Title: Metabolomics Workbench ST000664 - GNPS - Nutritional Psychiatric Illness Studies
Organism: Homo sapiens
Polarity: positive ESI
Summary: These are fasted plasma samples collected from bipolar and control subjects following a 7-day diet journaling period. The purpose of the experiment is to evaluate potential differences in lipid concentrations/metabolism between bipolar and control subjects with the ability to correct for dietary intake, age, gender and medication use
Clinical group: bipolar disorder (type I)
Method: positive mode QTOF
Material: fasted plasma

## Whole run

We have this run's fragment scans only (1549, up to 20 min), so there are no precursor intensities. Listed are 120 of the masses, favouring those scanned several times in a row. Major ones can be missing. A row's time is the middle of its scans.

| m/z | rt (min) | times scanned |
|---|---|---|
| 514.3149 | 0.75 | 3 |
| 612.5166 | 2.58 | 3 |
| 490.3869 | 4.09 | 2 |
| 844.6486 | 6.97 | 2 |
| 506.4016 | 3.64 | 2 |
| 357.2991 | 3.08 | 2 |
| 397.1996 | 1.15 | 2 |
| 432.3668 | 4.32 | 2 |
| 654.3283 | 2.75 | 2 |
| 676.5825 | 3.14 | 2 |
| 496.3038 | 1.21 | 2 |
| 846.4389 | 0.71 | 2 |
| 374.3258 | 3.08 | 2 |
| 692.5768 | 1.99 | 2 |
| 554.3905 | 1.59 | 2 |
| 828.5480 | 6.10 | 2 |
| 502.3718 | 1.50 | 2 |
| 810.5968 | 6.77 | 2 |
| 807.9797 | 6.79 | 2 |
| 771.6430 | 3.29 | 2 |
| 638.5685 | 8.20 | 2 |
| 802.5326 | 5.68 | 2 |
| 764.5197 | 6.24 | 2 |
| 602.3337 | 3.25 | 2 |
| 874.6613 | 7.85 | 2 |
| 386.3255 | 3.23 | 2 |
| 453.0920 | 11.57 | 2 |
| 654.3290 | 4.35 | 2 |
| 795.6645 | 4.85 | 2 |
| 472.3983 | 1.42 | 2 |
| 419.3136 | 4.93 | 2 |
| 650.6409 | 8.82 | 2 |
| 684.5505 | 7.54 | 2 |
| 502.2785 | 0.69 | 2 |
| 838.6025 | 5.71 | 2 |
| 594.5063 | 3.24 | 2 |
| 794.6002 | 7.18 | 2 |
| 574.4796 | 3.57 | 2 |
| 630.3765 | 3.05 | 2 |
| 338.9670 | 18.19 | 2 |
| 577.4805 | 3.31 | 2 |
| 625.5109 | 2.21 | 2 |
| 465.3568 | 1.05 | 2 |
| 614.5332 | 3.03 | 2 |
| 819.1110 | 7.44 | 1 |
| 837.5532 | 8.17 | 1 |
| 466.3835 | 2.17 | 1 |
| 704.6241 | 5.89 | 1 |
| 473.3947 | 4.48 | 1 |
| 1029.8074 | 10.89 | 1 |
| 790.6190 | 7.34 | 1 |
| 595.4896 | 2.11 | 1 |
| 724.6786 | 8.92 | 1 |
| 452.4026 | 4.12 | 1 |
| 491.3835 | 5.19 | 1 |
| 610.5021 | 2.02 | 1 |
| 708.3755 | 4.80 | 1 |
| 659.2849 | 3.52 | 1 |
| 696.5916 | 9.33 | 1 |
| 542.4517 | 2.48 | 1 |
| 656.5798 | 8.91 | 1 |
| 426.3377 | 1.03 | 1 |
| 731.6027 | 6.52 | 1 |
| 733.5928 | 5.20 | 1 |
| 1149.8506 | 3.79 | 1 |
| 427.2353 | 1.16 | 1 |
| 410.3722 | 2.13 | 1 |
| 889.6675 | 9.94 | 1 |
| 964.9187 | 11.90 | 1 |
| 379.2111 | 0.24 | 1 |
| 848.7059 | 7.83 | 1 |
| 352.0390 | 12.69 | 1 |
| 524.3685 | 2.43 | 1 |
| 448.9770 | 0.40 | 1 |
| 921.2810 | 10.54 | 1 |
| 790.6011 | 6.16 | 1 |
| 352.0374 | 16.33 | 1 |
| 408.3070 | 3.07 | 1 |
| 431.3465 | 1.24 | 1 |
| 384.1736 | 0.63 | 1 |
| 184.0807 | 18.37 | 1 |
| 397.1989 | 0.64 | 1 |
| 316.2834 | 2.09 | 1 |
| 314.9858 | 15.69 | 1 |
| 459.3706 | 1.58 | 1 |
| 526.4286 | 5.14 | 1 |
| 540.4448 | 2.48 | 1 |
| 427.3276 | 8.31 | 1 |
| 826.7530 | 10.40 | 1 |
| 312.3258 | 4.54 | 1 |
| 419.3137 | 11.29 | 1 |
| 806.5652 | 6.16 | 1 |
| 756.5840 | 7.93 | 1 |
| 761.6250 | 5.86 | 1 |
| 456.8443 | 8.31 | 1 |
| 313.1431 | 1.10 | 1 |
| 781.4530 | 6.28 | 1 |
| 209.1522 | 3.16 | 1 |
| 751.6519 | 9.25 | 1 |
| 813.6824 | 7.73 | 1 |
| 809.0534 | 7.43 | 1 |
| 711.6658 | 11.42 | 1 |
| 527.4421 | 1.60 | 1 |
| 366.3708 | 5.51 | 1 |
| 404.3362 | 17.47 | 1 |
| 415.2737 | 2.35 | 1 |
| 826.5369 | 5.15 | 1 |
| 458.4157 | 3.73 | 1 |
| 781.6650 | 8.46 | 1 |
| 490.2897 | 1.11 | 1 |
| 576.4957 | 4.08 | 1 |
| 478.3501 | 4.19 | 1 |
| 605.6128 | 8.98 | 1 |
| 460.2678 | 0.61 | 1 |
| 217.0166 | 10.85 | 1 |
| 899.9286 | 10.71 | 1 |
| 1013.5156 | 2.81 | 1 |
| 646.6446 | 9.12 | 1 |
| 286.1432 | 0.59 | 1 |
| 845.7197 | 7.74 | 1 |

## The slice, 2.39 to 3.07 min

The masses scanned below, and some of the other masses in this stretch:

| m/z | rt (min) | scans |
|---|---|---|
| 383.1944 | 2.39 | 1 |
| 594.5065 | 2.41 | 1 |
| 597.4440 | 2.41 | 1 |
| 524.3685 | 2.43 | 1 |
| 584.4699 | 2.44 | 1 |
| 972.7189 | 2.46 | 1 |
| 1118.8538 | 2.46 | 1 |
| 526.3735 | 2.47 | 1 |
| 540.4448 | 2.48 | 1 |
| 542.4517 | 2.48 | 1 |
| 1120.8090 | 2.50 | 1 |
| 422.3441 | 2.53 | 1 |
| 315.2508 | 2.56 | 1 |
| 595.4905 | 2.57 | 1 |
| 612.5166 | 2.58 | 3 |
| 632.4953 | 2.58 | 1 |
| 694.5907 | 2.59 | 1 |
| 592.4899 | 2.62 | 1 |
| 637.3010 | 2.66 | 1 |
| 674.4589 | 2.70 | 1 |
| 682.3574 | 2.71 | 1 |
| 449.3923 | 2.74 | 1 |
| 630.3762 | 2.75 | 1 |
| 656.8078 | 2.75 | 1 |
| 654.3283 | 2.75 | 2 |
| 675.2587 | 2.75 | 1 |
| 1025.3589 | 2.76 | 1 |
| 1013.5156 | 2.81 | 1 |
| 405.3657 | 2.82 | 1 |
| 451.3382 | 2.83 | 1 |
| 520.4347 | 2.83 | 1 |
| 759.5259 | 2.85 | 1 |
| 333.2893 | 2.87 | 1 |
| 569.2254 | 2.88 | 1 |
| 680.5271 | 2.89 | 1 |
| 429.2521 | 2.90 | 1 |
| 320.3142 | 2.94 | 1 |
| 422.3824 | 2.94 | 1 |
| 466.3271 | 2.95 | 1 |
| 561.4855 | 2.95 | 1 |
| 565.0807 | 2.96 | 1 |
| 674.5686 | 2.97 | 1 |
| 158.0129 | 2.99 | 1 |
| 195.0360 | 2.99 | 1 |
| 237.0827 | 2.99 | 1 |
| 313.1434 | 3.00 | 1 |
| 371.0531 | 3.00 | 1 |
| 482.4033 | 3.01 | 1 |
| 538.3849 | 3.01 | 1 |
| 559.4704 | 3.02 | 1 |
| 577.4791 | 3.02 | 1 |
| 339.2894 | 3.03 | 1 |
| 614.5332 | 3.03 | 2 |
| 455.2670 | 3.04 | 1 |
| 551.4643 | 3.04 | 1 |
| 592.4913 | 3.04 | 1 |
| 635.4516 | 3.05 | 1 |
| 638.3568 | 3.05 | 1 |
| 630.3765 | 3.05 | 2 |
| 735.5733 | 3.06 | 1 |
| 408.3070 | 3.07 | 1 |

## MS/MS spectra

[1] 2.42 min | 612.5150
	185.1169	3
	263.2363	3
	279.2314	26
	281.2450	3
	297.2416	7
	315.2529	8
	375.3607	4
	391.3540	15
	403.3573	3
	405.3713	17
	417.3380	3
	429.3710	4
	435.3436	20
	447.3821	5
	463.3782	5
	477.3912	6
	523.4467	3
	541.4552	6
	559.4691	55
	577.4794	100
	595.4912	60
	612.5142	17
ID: Ion C36H70NO6+, likely [M+NH4]+ of C36H66O6; structure open.
Fragment ions:
612.5142 = C36H70NO6+ (precursor)
595.4912 = C36H67O6+
577.4794 = C36H65O5+
559.4691 = C36H63O4+
405.3713 = C27H49O2+
375.3607 = C26H47O+
315.2529 = C18H35O4+
297.2416 = C18H33O3+
279.2314 = C18H31O2+

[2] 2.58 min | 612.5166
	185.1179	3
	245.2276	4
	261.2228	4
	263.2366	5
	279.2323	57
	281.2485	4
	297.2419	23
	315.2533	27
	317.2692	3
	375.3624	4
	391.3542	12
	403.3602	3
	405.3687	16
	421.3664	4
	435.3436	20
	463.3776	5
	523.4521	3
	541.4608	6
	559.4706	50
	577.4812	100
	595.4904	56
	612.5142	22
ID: Ion C36H70NO6+, likely [M+NH4]+ of C36H66O6; structure open.
Fragment ions:
612.5142 = C36H70NO6+ (precursor)
595.4904 = C36H67O6+
577.4812 = C36H65O5+
559.4706 = C36H63O4+
541.4608 = C36H61O3+
391.3542 = C26H47O2+
315.2533 = C18H35O4+
297.2419 = C18H33O3+
279.2323 = C18H31O2+
263.2366 = C18H31O+

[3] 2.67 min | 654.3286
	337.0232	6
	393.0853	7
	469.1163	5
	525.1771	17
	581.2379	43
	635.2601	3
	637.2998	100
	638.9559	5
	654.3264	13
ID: Ion formula probably C33H54NO8P2+. This scan alone may not settle the call.

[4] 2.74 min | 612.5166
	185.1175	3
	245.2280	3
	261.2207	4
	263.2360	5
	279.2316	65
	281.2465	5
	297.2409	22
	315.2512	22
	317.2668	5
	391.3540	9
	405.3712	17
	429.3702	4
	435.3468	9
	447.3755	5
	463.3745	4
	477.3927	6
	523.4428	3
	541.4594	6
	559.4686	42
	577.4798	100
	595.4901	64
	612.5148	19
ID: Ion C36H70NO6+, likely [M+NH4]+ of C36H66O6; structure open.
Fragment ions:
612.5148 = C36H70NO6+ (precursor)
595.4901 = C36H67O6+
577.4798 = C36H65O5+
559.4686 = C36H63O4+
541.4594 = C36H61O3+
405.3712 = C27H49O2+
317.2668 = C18H37O4+
315.2512 = C18H35O4+
297.2409 = C18H33O3+
281.2465 = C18H33O2+
279.2316 = C18H31O2+
263.2360 = C18H31O+

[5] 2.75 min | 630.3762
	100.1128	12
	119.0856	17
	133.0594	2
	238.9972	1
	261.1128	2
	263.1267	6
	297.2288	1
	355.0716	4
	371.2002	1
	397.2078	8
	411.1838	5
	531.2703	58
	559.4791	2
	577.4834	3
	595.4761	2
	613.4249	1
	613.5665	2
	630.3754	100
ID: Low-mass fragments fit 119.0856 C9H11+, 100.1128 C6H14N+. Ranked ion formulas (unconfirmed): C32H57NO9P+ 0.18.

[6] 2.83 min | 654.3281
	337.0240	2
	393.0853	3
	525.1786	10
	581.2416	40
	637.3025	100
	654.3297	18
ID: Ion formula probably C33H54NO8P2+.
Fragment ions:
654.3297 = C33H54NO8P2+ (precursor)
637.3025 = C33H51O8P2+
581.2416 = C29H43O8P2+
525.1786 = C25H35O8P2+
Ranked candidates for C33H50O8P2 [M+NH4]+:
38% CC(C)(C)c1ccc(OP2(=O)OCC3(CO2)COP(=O)(Oc2ccc(C(C)(C)C)cc2C(C)(C)C)OC3)c(C(C)(C)C)c1
62% none of these

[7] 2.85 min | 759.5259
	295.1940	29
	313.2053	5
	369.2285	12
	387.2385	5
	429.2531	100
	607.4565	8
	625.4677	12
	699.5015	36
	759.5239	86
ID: Tentatively the lipid PC 32:4;O (C40H72NO9P, [M+NH4]+). This scan alone may not settle the call.
Fragment ions:
759.5239 = C40H76N2O9P+ (precursor)
699.5015 = C39H72O8P+
429.2531 = C21H38N2O5P+

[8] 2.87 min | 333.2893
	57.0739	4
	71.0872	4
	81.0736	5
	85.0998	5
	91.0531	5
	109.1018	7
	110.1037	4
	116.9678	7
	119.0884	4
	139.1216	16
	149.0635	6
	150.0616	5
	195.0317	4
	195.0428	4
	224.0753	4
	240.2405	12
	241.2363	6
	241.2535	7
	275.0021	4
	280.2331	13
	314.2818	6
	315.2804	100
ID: Neutral losses: H2O to 315.2804. Ranked ion formulas (unconfirmed): C21H37N2O+ 0.89; C19H42O2P+ 0.08. Top candidate: [M+H]+ of C21H36N2O. Under C21H37N2O+: peaks explained: 315.2804 C21H35N2+, 241.2535 C16H33O+, 109.1018 C8H13+, 91.0531 C7H7+.

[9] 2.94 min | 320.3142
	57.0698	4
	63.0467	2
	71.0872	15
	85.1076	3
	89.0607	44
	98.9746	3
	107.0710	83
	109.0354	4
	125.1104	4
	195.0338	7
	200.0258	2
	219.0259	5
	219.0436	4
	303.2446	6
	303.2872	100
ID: Tentatively 2-(2-tetradecoxyethoxy)ethanol, CCCCCCCCCCCCCCOCCOCCO or a related isomer (C18H38O3, [M+NH4]+).
Fragment ions:
303.2872 = C18H39O3+
107.0710 = C4H11O3+
57.0698 = C4H9+

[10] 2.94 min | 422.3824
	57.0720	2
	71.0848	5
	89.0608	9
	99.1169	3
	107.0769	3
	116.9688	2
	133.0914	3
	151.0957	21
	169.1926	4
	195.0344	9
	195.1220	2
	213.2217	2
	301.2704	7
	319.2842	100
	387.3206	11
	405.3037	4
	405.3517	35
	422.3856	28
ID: Ion C23H52NO5+, likely [M+NH4]+ of C23H48O5; structure open. This scan alone may not settle the call.
Fragment ions:
422.3856 = C23H52NO5+ (precursor)
319.2842 = C18H39O4+
151.0957 = C6H15O4+
71.0848 = C5H11+

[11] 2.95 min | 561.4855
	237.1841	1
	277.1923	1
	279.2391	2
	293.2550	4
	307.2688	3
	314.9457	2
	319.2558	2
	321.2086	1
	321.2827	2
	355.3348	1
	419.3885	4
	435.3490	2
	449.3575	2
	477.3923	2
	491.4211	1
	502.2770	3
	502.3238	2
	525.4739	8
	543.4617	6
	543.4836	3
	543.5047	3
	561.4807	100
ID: Not annotated.

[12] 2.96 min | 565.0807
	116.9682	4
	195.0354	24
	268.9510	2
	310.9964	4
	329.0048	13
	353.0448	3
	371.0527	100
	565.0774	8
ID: Ranked ion formulas (unconfirmed): C27H22N2O8PS+ 0.11.

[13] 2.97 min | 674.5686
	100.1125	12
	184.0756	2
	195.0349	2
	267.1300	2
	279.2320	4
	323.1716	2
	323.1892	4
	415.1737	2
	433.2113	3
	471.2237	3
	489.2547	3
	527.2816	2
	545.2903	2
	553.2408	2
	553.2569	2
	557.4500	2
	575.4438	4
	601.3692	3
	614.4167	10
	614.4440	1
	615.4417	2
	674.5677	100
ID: Low-mass fragments fit 100.1125 C6H14N+.

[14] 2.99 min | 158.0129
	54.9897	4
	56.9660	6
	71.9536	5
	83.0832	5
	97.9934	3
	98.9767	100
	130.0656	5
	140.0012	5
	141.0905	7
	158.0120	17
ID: Reads as inorganic or metal-containing ion. This scan alone may not settle the call.

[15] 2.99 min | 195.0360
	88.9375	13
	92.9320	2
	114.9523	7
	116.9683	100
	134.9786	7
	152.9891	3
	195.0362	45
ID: Reads as inorganic or metal-containing ion.

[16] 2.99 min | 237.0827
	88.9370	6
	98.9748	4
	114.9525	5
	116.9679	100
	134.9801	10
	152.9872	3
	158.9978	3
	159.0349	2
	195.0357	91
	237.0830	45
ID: Reads as inorganic or metal-containing ion.

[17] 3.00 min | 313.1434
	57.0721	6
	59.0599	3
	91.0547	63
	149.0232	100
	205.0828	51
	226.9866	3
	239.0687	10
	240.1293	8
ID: Likely Benzyl butyl phthalate, CCCCOC(=O)c1ccccc1C(=O)OCc1ccccc1 or a close isomer (C19H20O4, [M+H]+). Likely class: Benzene and substituted derivatives.
Fragment ions:
239.0687 = C15H11O3+
149.0232 = C8H5O3+
91.0547 = C7H7+
Ranked candidates for C19H20O4 [M+H]+:
46% Benzyl butyl phthalate, CCCCOC(=O)c1ccccc1C(=O)OCc1ccccc1
54% none of these

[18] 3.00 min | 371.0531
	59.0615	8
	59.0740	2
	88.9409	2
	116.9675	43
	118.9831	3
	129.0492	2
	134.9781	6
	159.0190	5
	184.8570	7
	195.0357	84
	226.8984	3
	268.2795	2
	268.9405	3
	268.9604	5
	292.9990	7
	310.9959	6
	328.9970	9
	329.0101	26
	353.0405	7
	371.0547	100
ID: Reads as metal adduct ion. This scan alone may not settle the call.

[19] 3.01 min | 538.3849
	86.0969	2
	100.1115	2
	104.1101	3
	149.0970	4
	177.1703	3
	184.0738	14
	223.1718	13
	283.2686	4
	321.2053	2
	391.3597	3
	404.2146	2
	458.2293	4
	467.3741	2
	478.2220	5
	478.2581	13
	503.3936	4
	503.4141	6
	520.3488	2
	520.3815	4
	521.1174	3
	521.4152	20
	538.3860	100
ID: Ion C27H57NO7P+, likely [M+H]+ of C27H56NO7P; structure open.

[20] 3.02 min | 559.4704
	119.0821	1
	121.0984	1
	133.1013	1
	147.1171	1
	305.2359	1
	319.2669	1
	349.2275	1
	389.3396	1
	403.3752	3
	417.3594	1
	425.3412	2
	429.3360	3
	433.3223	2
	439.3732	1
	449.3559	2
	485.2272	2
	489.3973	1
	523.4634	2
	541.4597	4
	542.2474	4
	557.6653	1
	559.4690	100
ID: Ion formula probably C36H63O4+.

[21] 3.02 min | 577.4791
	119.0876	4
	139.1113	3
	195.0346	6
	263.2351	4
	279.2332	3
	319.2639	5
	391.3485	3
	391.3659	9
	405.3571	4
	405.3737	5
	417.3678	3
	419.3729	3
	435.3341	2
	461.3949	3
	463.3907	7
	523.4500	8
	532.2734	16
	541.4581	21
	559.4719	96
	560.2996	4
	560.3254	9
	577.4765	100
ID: Neutral losses: H2O to 559.4719, 2 H2O to 541.4581.

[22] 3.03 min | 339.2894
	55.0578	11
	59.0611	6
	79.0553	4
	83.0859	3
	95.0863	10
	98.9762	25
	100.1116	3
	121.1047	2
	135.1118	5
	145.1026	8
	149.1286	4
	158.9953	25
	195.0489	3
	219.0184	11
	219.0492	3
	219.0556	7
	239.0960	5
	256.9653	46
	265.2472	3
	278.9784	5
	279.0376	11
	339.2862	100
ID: Low-mass fragments fit 135.1118 C5H15N2O2+, 100.1116 C6H14N+, 95.0863 C7H11+, 83.0859 C6H11+, 79.0553 C6H7+, 59.0611 C2H7N2+.

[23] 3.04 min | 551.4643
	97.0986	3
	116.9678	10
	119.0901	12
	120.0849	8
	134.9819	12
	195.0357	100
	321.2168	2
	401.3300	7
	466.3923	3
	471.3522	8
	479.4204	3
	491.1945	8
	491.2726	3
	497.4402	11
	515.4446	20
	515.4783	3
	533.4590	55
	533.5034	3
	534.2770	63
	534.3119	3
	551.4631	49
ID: Neutral losses: H2O to 533.4590, 2 H2O to 515.4446.

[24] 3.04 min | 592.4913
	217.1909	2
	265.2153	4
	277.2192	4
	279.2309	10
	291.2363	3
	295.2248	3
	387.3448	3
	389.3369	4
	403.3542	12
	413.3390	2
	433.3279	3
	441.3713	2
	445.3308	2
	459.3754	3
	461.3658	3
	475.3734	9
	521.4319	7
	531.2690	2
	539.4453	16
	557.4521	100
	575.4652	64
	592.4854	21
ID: Ion C36H66NO5+, likely [M+NH4]+ of C36H62O5; structure open.
Fragment ions:
575.4652 = C36H63O5+
539.4453 = C36H59O3+
521.4319 = C36H57O2+
403.3542 = C27H47O2+
279.2309 = C18H31O2+
265.2153 = C17H29O2+

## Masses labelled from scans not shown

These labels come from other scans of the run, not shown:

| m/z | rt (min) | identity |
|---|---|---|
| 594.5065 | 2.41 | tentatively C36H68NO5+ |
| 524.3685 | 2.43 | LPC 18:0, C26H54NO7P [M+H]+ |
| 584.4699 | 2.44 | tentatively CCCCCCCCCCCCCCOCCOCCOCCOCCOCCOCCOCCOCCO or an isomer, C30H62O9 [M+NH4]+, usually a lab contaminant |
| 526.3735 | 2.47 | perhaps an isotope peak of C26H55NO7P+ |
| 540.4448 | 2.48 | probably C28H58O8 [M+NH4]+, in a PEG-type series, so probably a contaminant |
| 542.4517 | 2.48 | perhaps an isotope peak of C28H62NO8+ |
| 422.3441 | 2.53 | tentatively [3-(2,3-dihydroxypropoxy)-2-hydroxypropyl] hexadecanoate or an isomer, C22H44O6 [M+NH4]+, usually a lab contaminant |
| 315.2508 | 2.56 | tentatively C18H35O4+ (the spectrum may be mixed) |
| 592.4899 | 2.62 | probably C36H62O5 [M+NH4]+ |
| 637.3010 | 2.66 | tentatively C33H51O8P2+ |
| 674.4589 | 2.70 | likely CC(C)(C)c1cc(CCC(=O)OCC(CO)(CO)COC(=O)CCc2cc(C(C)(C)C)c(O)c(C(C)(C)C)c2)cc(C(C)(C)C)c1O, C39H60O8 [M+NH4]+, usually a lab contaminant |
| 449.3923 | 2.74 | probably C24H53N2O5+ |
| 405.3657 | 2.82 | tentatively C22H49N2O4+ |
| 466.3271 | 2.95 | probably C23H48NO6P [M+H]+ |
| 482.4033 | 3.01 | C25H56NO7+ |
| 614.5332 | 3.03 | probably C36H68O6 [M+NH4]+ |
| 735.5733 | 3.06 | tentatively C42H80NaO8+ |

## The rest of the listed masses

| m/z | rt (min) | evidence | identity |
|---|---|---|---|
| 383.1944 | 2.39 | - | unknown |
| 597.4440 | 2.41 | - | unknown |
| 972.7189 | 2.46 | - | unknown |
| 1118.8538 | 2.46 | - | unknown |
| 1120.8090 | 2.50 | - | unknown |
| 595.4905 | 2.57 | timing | probably [M+H]+ of the molecule that gives 612.5166 (C36H66O6) |
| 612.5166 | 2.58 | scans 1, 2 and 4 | probably C36H66O6 [M+NH4]+ |
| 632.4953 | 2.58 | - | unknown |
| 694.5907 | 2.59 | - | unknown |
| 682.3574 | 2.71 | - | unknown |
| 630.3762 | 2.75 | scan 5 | unknown |
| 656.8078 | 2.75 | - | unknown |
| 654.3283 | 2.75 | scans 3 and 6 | tentatively C33H54NO8P2+ |
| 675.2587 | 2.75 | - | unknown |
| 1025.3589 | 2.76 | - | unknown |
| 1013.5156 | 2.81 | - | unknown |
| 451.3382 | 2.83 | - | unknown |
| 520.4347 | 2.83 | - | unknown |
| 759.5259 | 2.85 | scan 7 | tentatively PC 32:4;O, C40H72NO9P [M+NH4]+ |
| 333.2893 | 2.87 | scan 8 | unknown |
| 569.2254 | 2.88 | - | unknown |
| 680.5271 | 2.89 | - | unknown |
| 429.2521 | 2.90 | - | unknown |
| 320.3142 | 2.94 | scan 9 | tentatively 2-(2-tetradecoxyethoxy)ethanol or an isomer, C18H38O3 [M+NH4]+, usually a lab contaminant |
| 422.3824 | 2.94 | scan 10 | probably C23H48O5 [M+NH4]+ |
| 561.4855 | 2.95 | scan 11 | unknown |
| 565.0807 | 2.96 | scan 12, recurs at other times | unknown (perhaps background, or a peak's tail) |
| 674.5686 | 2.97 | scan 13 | unknown |
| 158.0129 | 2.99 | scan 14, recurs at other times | probably an inorganic or metal-containing ion (perhaps background, or a peak's tail) |
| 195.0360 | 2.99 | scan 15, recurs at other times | probably an inorganic or metal-containing ion (perhaps background, or a peak's tail) |
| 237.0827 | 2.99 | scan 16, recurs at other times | probably an inorganic or metal-containing ion (perhaps background, or a peak's tail) |
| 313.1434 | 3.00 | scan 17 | likely Benzyl butyl phthalate or an isomer, C19H20O4 [M+H]+, usually a lab contaminant |
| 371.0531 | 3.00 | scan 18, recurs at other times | probably a metal adduct ion (perhaps background, or a peak's tail) |
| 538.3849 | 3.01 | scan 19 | probably C27H56NO7P [M+H]+ |
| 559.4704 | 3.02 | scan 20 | tentatively C36H63O4+ |
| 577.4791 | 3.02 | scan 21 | unknown |
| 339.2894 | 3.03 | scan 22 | unknown |
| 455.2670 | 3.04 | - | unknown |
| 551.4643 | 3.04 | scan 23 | unknown |
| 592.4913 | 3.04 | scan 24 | probably C36H62O5 [M+NH4]+ |
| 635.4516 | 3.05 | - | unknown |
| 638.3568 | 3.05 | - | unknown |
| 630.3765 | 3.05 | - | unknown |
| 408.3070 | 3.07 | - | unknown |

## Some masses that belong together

- At 2.58 min, 2 masses probably come from one molecule, C36H66O6: 612.5166 [M+NH4]+ and 595.4905 [M+H]+.